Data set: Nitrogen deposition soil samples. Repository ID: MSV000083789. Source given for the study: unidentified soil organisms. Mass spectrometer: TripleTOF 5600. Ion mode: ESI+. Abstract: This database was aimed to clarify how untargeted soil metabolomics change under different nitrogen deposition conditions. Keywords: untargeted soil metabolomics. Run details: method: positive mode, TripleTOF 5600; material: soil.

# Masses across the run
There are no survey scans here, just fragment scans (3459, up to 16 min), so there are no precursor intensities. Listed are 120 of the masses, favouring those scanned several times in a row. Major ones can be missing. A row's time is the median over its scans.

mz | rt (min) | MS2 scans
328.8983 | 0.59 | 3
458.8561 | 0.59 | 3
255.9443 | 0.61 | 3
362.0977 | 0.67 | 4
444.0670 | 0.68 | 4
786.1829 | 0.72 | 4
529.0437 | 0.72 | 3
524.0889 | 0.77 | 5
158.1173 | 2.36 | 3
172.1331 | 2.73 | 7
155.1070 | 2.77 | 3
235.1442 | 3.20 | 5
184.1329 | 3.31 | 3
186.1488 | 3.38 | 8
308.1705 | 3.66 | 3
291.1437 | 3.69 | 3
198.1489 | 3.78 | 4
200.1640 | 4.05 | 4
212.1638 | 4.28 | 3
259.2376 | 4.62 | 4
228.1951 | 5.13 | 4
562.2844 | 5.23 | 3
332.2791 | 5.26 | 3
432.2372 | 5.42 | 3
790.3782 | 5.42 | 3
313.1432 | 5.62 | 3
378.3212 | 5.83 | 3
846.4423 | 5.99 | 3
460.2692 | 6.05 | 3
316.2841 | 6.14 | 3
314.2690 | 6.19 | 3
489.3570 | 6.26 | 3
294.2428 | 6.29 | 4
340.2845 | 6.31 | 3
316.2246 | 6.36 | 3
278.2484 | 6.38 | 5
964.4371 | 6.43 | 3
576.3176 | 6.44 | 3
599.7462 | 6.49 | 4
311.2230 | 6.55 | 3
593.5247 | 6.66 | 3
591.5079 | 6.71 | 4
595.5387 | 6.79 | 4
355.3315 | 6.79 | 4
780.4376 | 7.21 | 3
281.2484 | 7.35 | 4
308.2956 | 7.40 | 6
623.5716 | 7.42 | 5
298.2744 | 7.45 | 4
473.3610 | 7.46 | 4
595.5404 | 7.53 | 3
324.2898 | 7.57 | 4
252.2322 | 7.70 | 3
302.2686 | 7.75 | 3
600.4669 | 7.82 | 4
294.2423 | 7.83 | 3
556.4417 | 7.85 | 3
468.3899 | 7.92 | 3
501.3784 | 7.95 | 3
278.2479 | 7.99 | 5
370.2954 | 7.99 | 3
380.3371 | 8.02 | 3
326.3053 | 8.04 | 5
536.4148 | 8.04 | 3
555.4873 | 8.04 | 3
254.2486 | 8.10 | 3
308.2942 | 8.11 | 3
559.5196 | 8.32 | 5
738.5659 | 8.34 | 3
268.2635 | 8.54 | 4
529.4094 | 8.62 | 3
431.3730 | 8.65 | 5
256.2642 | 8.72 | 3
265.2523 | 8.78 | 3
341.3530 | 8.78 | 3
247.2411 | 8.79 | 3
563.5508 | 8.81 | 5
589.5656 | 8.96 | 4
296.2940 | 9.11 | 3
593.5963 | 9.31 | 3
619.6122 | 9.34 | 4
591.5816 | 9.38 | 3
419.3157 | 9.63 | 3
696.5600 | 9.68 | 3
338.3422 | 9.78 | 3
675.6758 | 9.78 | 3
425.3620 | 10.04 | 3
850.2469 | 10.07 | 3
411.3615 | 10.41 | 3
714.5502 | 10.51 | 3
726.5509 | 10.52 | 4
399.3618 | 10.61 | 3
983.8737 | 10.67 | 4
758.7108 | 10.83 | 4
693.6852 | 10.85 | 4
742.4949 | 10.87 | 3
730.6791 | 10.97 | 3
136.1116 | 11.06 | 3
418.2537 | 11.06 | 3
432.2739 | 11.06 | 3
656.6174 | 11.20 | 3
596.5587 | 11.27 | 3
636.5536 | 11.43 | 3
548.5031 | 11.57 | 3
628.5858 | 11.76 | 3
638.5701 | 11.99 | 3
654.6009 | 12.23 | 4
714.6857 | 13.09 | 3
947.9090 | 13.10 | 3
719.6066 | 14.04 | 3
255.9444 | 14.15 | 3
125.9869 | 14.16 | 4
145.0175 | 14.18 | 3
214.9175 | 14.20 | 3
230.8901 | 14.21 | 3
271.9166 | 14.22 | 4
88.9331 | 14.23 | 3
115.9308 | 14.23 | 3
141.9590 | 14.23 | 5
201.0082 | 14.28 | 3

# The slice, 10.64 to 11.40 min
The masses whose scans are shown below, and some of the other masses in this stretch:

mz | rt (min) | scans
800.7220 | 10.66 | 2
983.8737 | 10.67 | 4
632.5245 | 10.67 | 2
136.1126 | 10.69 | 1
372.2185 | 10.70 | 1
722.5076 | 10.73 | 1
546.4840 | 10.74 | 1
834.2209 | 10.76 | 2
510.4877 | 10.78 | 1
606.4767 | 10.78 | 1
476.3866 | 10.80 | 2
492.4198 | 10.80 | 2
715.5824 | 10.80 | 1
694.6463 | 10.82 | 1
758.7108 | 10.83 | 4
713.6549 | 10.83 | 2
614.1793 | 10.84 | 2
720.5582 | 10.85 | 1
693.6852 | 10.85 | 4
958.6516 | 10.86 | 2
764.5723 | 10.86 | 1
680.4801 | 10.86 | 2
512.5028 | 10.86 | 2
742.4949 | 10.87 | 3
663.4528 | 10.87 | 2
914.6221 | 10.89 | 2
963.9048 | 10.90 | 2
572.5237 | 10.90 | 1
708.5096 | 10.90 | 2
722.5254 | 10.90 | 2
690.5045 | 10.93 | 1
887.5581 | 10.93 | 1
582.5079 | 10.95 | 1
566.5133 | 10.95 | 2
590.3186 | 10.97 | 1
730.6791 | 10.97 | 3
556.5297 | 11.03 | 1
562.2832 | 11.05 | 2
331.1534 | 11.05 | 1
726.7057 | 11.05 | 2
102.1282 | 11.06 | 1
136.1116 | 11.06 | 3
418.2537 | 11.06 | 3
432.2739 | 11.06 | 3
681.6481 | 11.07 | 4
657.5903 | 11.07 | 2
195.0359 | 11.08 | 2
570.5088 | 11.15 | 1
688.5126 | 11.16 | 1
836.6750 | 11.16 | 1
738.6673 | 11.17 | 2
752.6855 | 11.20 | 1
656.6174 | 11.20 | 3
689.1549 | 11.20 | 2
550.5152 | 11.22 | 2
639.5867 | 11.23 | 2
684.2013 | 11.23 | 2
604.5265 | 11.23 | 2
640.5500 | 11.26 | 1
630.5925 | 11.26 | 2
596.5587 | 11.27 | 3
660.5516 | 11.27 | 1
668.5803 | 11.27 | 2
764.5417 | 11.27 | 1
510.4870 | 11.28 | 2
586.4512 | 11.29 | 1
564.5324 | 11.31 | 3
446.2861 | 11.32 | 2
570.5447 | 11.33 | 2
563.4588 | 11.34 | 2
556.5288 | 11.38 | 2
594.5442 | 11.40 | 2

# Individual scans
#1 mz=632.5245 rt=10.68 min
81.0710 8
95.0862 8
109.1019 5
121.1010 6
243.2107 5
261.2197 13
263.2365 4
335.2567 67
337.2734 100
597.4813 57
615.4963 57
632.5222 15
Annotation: The ion is C39H70NO5+.
Annotated peaks:
  632.5222 C39H70NO5+ (precursor)
  615.4963 C39H67O5+ loss of NH3
  337.2734 C21H37O3+
  335.2567 C21H35O3+
  263.2365 C18H31O+
  243.2107 C18H27+
  121.1010 C9H13+
  109.1019 C8H13+
  95.0862 C7H11+
  81.0710 C6H9+

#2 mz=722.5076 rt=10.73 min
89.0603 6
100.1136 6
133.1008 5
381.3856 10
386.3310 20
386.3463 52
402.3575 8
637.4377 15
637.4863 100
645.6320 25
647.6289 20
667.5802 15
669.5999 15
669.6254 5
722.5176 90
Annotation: Small ions: 100.1136 C6H14N+, 89.0603 C4H9O2+.

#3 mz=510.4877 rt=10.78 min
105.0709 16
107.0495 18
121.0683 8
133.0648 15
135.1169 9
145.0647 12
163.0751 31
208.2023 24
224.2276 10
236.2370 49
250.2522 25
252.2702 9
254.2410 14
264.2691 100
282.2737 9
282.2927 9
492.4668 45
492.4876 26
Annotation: Ion C32H64NO3+, likely [M+H]+ of C32H63NO3; structure open.
Annotated peaks:
  264.2691 C18H34N+
  252.2702 C17H34N+
  250.2522 C17H32N+
  236.2370 C16H30N+
  135.1169 C10H15+
  133.0648 C9H9O+
  107.0495 C7H7O+
  105.0709 C8H9+

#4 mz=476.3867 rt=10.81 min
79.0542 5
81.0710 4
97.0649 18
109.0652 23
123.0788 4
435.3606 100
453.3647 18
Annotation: Ranked ion formulas (unconfirmed): C33H50NO+ 0.70. Top candidate: [M+H]+ of C33H49NO. Assuming C33H50NO+: assigned product ions: 435.3606 C31H47O+, 109.0652 C7H9O+, 97.0649 C6H9O+, 81.0710 C6H9+, 79.0542 C6H7+.

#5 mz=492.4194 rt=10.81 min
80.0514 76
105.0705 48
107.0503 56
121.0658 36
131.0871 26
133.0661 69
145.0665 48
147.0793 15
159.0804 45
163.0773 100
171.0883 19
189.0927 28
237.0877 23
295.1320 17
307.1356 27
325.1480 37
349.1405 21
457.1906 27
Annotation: Small ions: 131.0871 C10H11+, 121.0658 C8H9O+, 107.0503 C7H7O+, 105.0705 C8H9+.

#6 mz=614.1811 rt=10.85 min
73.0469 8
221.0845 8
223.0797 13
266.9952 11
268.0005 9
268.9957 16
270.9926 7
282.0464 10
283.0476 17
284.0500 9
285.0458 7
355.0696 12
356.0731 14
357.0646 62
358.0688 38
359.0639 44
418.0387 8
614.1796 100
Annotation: Ranked ion formulas (unconfirmed): C25H32N3O15+ 0.14.

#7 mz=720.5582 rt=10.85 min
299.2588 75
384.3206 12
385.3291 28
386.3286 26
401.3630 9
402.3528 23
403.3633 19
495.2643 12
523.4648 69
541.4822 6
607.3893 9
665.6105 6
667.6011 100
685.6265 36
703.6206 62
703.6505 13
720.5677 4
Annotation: The ion is best explained as C39H78NO10+.
Annotated peaks:
  720.5677 C39H78NO10+ (precursor)
  541.4822 C33H65O5+
  401.3630 C24H49O4+
  386.3286 C22H44NO4+
  299.2588 C18H35O3+

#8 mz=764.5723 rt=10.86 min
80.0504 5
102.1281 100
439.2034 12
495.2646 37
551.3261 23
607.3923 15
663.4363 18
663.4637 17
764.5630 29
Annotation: Small ions: 102.1281 C6H16N+, 80.0504 C5H6N+.

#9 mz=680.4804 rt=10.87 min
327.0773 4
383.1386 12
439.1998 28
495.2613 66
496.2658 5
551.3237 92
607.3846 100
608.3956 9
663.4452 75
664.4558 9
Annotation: Ion formula probably C42H67NO4P+. A better scan would help confirm this.

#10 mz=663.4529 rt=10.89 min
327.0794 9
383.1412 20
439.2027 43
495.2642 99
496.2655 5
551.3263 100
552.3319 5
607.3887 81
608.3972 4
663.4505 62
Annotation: [M+H]+, C42H63O4P, CC(C)(C)c1ccc(OP(=O)(Oc2ccc(C(C)(C)C)cc2C(C)(C)C)Oc2ccc(C(C)(C)C)cc2C(C)(C)C)c(C(C)(C)C)c1, Tris(2,4-di-tert-butylphenyl)phosphate [level 2].
Annotated peaks:
  663.4505 C42H64O4P+ (precursor)
  607.3887 C38H56O4P+ loss of C4H8
  551.3263 C34H48O4P+
  495.2642 C30H40O4P+
  439.2027 C26H32O4P+
  383.1412 C22H24O4P+

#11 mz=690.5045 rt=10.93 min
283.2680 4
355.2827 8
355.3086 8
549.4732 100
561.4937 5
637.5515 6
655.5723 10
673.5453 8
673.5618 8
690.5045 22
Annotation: Ion formula probably C37H73NO8P+.

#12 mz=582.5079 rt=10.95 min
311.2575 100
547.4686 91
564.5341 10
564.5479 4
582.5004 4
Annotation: [M+NH4]+ of DG 16:1_16:1, C35H64O5 (rule-based lipid annotation). Chain lengths come from the fragments; sn-positions and double-bond positions are open.
Annotated peaks:
  311.2575 C19H35O3+

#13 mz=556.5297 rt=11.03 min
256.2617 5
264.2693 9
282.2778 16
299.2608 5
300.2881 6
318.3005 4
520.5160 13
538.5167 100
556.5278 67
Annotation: The ion is C34H70NO4+.
Annotated peaks:
  556.5278 C34H70NO4+ (precursor)
  538.5167 C34H68NO3+ loss of H2O
  318.3005 C18H40NO3+
  299.2608 C18H35O3+
  282.2778 C18H36NO+
  264.2693 C18H34N+

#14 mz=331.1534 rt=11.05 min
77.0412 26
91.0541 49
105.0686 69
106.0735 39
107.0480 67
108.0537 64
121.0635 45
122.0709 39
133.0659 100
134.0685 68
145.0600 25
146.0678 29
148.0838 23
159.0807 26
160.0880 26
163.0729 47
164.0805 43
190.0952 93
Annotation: Ion C19H23O5+, likely [M+H]+ of C19H22O5; structure open.

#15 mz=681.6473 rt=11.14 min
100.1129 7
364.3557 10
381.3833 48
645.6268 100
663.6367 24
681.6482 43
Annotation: The ion is C42H85N2O4+. Likely class: Fatty Acyls.
Annotated peaks:
  681.6482 C42H85N2O4+ (precursor)
  663.6367 C42H83N2O3+ loss of H2O
  645.6268 C42H81N2O2+ loss of 2 H2O
  381.3833 C24H49N2O+
  364.3557 C24H46NO+
  100.1129 C6H14N+

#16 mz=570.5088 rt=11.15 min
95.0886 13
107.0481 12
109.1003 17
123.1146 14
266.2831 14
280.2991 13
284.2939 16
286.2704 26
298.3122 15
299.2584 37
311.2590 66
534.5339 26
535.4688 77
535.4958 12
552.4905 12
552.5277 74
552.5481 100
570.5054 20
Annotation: Fragments are those of a diacylglycerol. Mass fits DG 15:0_16:1, C34H64O5, as [M+NH4]+. Double-bond positions are not determined.
Annotated peaks:
  570.5054 C34H68NO5+ (precursor)
  311.2590 C19H35O3+
  299.2584 C18H35O3+
  298.3122 C19H40NO+
  284.2939 C18H38NO+
  280.2991 C19H38N+
  266.2831 C18H36N+
  109.1003 C8H13+

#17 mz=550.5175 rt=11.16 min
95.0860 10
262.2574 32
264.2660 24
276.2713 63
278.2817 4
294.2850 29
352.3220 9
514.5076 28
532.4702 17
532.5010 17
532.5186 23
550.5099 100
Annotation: Ion C35H68NO3+, likely [M+H]+ of C35H67NO3; structure open.

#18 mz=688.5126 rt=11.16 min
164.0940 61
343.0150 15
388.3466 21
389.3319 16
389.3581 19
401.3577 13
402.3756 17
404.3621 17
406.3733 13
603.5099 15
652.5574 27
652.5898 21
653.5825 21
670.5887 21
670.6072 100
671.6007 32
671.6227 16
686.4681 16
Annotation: Unknown.

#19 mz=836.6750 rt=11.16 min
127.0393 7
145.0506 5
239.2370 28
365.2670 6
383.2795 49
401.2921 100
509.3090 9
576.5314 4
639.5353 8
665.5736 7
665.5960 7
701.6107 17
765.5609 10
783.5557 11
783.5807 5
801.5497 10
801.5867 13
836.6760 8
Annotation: Ion formula probably C53H90NO6+.
Annotated peaks:
  836.6760 C53H90NO6+ (precursor)
  701.6107 C45H81O5+
  665.5736 C41H77O6+
  639.5353 C42H71O4+
  401.2921 C22H41O6+
  383.2795 C22H39O5+
  365.2670 C22H37O4+
  239.2370 C16H31O+
  145.0506 C6H9O4+
  127.0393 C6H7O3+

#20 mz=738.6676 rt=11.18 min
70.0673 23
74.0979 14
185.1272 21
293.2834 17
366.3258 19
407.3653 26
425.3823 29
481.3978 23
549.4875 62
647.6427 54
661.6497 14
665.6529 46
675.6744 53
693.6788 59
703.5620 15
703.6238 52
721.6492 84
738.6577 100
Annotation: Small ions: 74.0979 C4H12N+.

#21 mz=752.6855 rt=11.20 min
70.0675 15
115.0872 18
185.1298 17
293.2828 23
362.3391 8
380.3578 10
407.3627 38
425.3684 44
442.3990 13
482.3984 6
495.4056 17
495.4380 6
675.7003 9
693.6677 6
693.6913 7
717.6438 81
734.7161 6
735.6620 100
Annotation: Ion formula probably C45H90N3O5+.
Annotated peaks:
  735.6620 C45H87N2O5+ loss of NH3
  693.6913 C44H89N2O3+ loss of CHNO2
  495.4056 C30H55O5+
  482.3984 C27H52N3O4+
  442.3990 C25H52N3O3+
  407.3627 C25H47N2O2+
  362.3391 C19H44N3O3+
  185.1298 C9H17N2O2+
  115.0872 C5H11N2O+
Ranked candidates for C45H86N2O5 [M+NH4]+:
  CCCCCCCCC=CCCCCCCCCCC(=O)OC(CCCCCCCCCCC)CCCCCCCC(=O)NC(CCCN)C(=O)O 0.21
  CCCCCCCCC=CCCCCCCCCCC(=O)OC(CCCCCCCCCCCCCCCCC)CC(=O)NC(CCCN)C(=O)O (in silico) 0.04
  something else 0.75

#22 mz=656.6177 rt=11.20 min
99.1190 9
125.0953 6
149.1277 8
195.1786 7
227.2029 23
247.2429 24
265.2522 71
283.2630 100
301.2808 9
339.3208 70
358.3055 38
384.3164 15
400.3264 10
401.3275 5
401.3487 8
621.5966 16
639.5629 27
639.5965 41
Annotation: Ion C40H82NO5+, likely [M+NH4]+ of C40H78O5; structure open. A better scan would help confirm this.
Annotated peaks:
  639.5965 C40H79O5+ loss of NH3
  401.3275 C23H45O5+
  283.2630 C18H35O2+
  265.2522 C18H33O+
  247.2429 C18H31+
  227.2029 C14H27O2+
  125.0953 C8H13O+

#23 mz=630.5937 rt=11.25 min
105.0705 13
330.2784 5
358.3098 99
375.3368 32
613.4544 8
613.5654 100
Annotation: Ion formula probably C40H76N3O2+.
Annotated peaks:
  613.5654 C40H73N2O2+ loss of NH3
  375.3368 C24H43N2O+
  358.3098 C24H40NO+
  330.2784 C22H36NO+
  105.0705 C8H9+

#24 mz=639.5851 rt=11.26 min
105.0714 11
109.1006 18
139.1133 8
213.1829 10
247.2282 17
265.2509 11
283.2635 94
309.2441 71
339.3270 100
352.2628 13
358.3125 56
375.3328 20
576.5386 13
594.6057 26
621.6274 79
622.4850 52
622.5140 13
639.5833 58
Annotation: Comes out with scan 22, and the two masses fit one molecule, C40H78O5, as [M+NH4]+ there and [M+H]+ here. Without that clue: Small ions: 139.1133 C9H15O+, 105.0714 C8H9+.

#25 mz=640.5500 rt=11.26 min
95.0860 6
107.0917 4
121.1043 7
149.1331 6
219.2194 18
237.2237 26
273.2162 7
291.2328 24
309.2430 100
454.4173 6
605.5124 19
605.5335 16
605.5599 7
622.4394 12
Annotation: Ion C38H74NO6+, likely [M+NH4]+ of C38H70O6; structure open.
Annotated peaks:
  605.5124 C38H69O5+ loss of H2O + NH3
  309.2430 C19H33O3+
  291.2328 C19H31O2+
  237.2237 C16H29O+
  149.1331 C11H17+
  95.0860 C7H11+

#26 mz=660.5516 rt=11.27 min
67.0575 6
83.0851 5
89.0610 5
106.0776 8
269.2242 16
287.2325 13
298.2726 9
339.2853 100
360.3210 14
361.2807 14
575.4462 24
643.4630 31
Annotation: Ion formula probably C41H74NO5+.

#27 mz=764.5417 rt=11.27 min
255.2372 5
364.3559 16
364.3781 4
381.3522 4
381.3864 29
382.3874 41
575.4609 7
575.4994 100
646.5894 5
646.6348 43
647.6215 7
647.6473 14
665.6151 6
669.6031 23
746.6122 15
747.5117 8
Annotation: Lipid: PG 34:2 (C40H75O10P, [M+NH4]+).
Annotated peaks:
  381.3522 C28H45+
  364.3559 C24H46NO+

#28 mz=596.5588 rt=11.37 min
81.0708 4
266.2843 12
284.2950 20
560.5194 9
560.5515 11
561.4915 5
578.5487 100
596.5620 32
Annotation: Ion C37H74NO4+, likely [M+H]+ of C37H73NO4; structure open.
Annotated peaks:
  596.5620 C37H74NO4+ (precursor)
  578.5487 C37H72NO3+ loss of H2O
  284.2950 C18H38NO+
  266.2843 C18H36N+
  81.0708 C6H9+

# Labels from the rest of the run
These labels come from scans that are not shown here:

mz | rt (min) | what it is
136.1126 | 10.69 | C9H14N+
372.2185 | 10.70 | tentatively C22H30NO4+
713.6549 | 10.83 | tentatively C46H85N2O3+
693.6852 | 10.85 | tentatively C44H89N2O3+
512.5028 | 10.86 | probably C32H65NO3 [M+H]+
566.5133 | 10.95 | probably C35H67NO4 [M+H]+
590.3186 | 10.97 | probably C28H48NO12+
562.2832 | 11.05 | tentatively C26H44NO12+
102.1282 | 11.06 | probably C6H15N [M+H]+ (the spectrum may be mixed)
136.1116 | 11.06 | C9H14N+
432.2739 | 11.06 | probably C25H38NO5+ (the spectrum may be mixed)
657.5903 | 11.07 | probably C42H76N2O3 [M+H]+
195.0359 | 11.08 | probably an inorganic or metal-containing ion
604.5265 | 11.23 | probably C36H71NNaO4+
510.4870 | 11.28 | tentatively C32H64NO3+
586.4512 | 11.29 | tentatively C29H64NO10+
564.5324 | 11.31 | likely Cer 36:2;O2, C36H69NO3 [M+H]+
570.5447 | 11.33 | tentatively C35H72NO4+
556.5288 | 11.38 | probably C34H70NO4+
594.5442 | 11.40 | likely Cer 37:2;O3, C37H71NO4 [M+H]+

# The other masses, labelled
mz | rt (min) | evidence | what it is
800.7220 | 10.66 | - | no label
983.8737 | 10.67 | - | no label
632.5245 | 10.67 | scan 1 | C39H70NO5+
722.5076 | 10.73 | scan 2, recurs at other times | no label (perhaps background, or a peak's tail)
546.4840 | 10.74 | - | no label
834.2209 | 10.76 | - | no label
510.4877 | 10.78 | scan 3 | probably C32H63NO3 [M+H]+
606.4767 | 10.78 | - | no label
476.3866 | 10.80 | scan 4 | no label
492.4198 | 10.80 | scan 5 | no label
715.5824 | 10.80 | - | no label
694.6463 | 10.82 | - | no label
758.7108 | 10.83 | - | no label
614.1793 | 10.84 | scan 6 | no label
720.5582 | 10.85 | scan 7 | C39H78NO10+
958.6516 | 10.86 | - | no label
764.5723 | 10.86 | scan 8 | no label
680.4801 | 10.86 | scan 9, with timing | probably [M+NH4]+ of the molecule that gives 663.4528 (putatively Tris(2,4-di-tert-butylphenyl)phosphate), usually a lab contaminant
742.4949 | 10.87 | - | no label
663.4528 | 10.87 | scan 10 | putatively Tris(2,4-di-tert-butylphenyl)phosphate, C42H63O4P [M+H]+, usually a lab contaminant
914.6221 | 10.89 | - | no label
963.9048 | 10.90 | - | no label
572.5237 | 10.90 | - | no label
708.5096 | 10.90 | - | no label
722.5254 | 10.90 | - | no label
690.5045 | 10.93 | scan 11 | tentatively C37H73NO8P+
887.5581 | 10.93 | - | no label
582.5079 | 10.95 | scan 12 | DG 16:1_16:1, C35H64O5 [M+NH4]+
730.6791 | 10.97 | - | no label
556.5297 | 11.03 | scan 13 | C34H70NO4+
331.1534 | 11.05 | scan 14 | probably C19H22O5 [M+H]+
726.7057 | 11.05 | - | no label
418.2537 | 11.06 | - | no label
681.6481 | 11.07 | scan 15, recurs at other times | C42H85N2O4+ (perhaps background, or a peak's tail)
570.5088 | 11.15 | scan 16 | DG 15:0_16:1, C34H64O5 [M+NH4]+
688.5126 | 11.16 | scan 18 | no label
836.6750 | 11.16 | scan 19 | tentatively C53H90NO6+
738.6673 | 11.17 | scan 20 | no label
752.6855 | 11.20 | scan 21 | tentatively C45H90N3O5+
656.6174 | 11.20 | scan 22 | probably C40H78O5 [M+NH4]+
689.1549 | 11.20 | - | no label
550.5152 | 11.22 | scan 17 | probably C35H67NO3 [M+H]+
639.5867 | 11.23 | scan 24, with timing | probably [M+H]+ of the molecule that gives 656.6174 (C40H78O5)
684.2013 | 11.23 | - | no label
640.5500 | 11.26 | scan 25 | probably C38H70O6 [M+NH4]+
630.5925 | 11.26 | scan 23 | tentatively C40H76N3O2+
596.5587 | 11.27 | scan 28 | probably C37H73NO4 [M+H]+
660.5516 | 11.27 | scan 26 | tentatively C41H74NO5+
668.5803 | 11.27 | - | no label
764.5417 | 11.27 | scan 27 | PG 34:2 or its isomer BMP, C40H75O10P [M+NH4]+
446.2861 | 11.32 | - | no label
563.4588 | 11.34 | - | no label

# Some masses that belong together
- At 10.87 min, 2 masses probably come from one molecule, putatively Tris(2,4-di-tert-butylphenyl)phosphate (C42H63O4P), usually a lab contaminant: 663.4528 [M+H]+ and 680.4801 [M+NH4]+.
- At 11.20 min, 2 masses probably come from one molecule, C40H78O5: 656.6174 [M+NH4]+ and 639.5867 [M+H]+.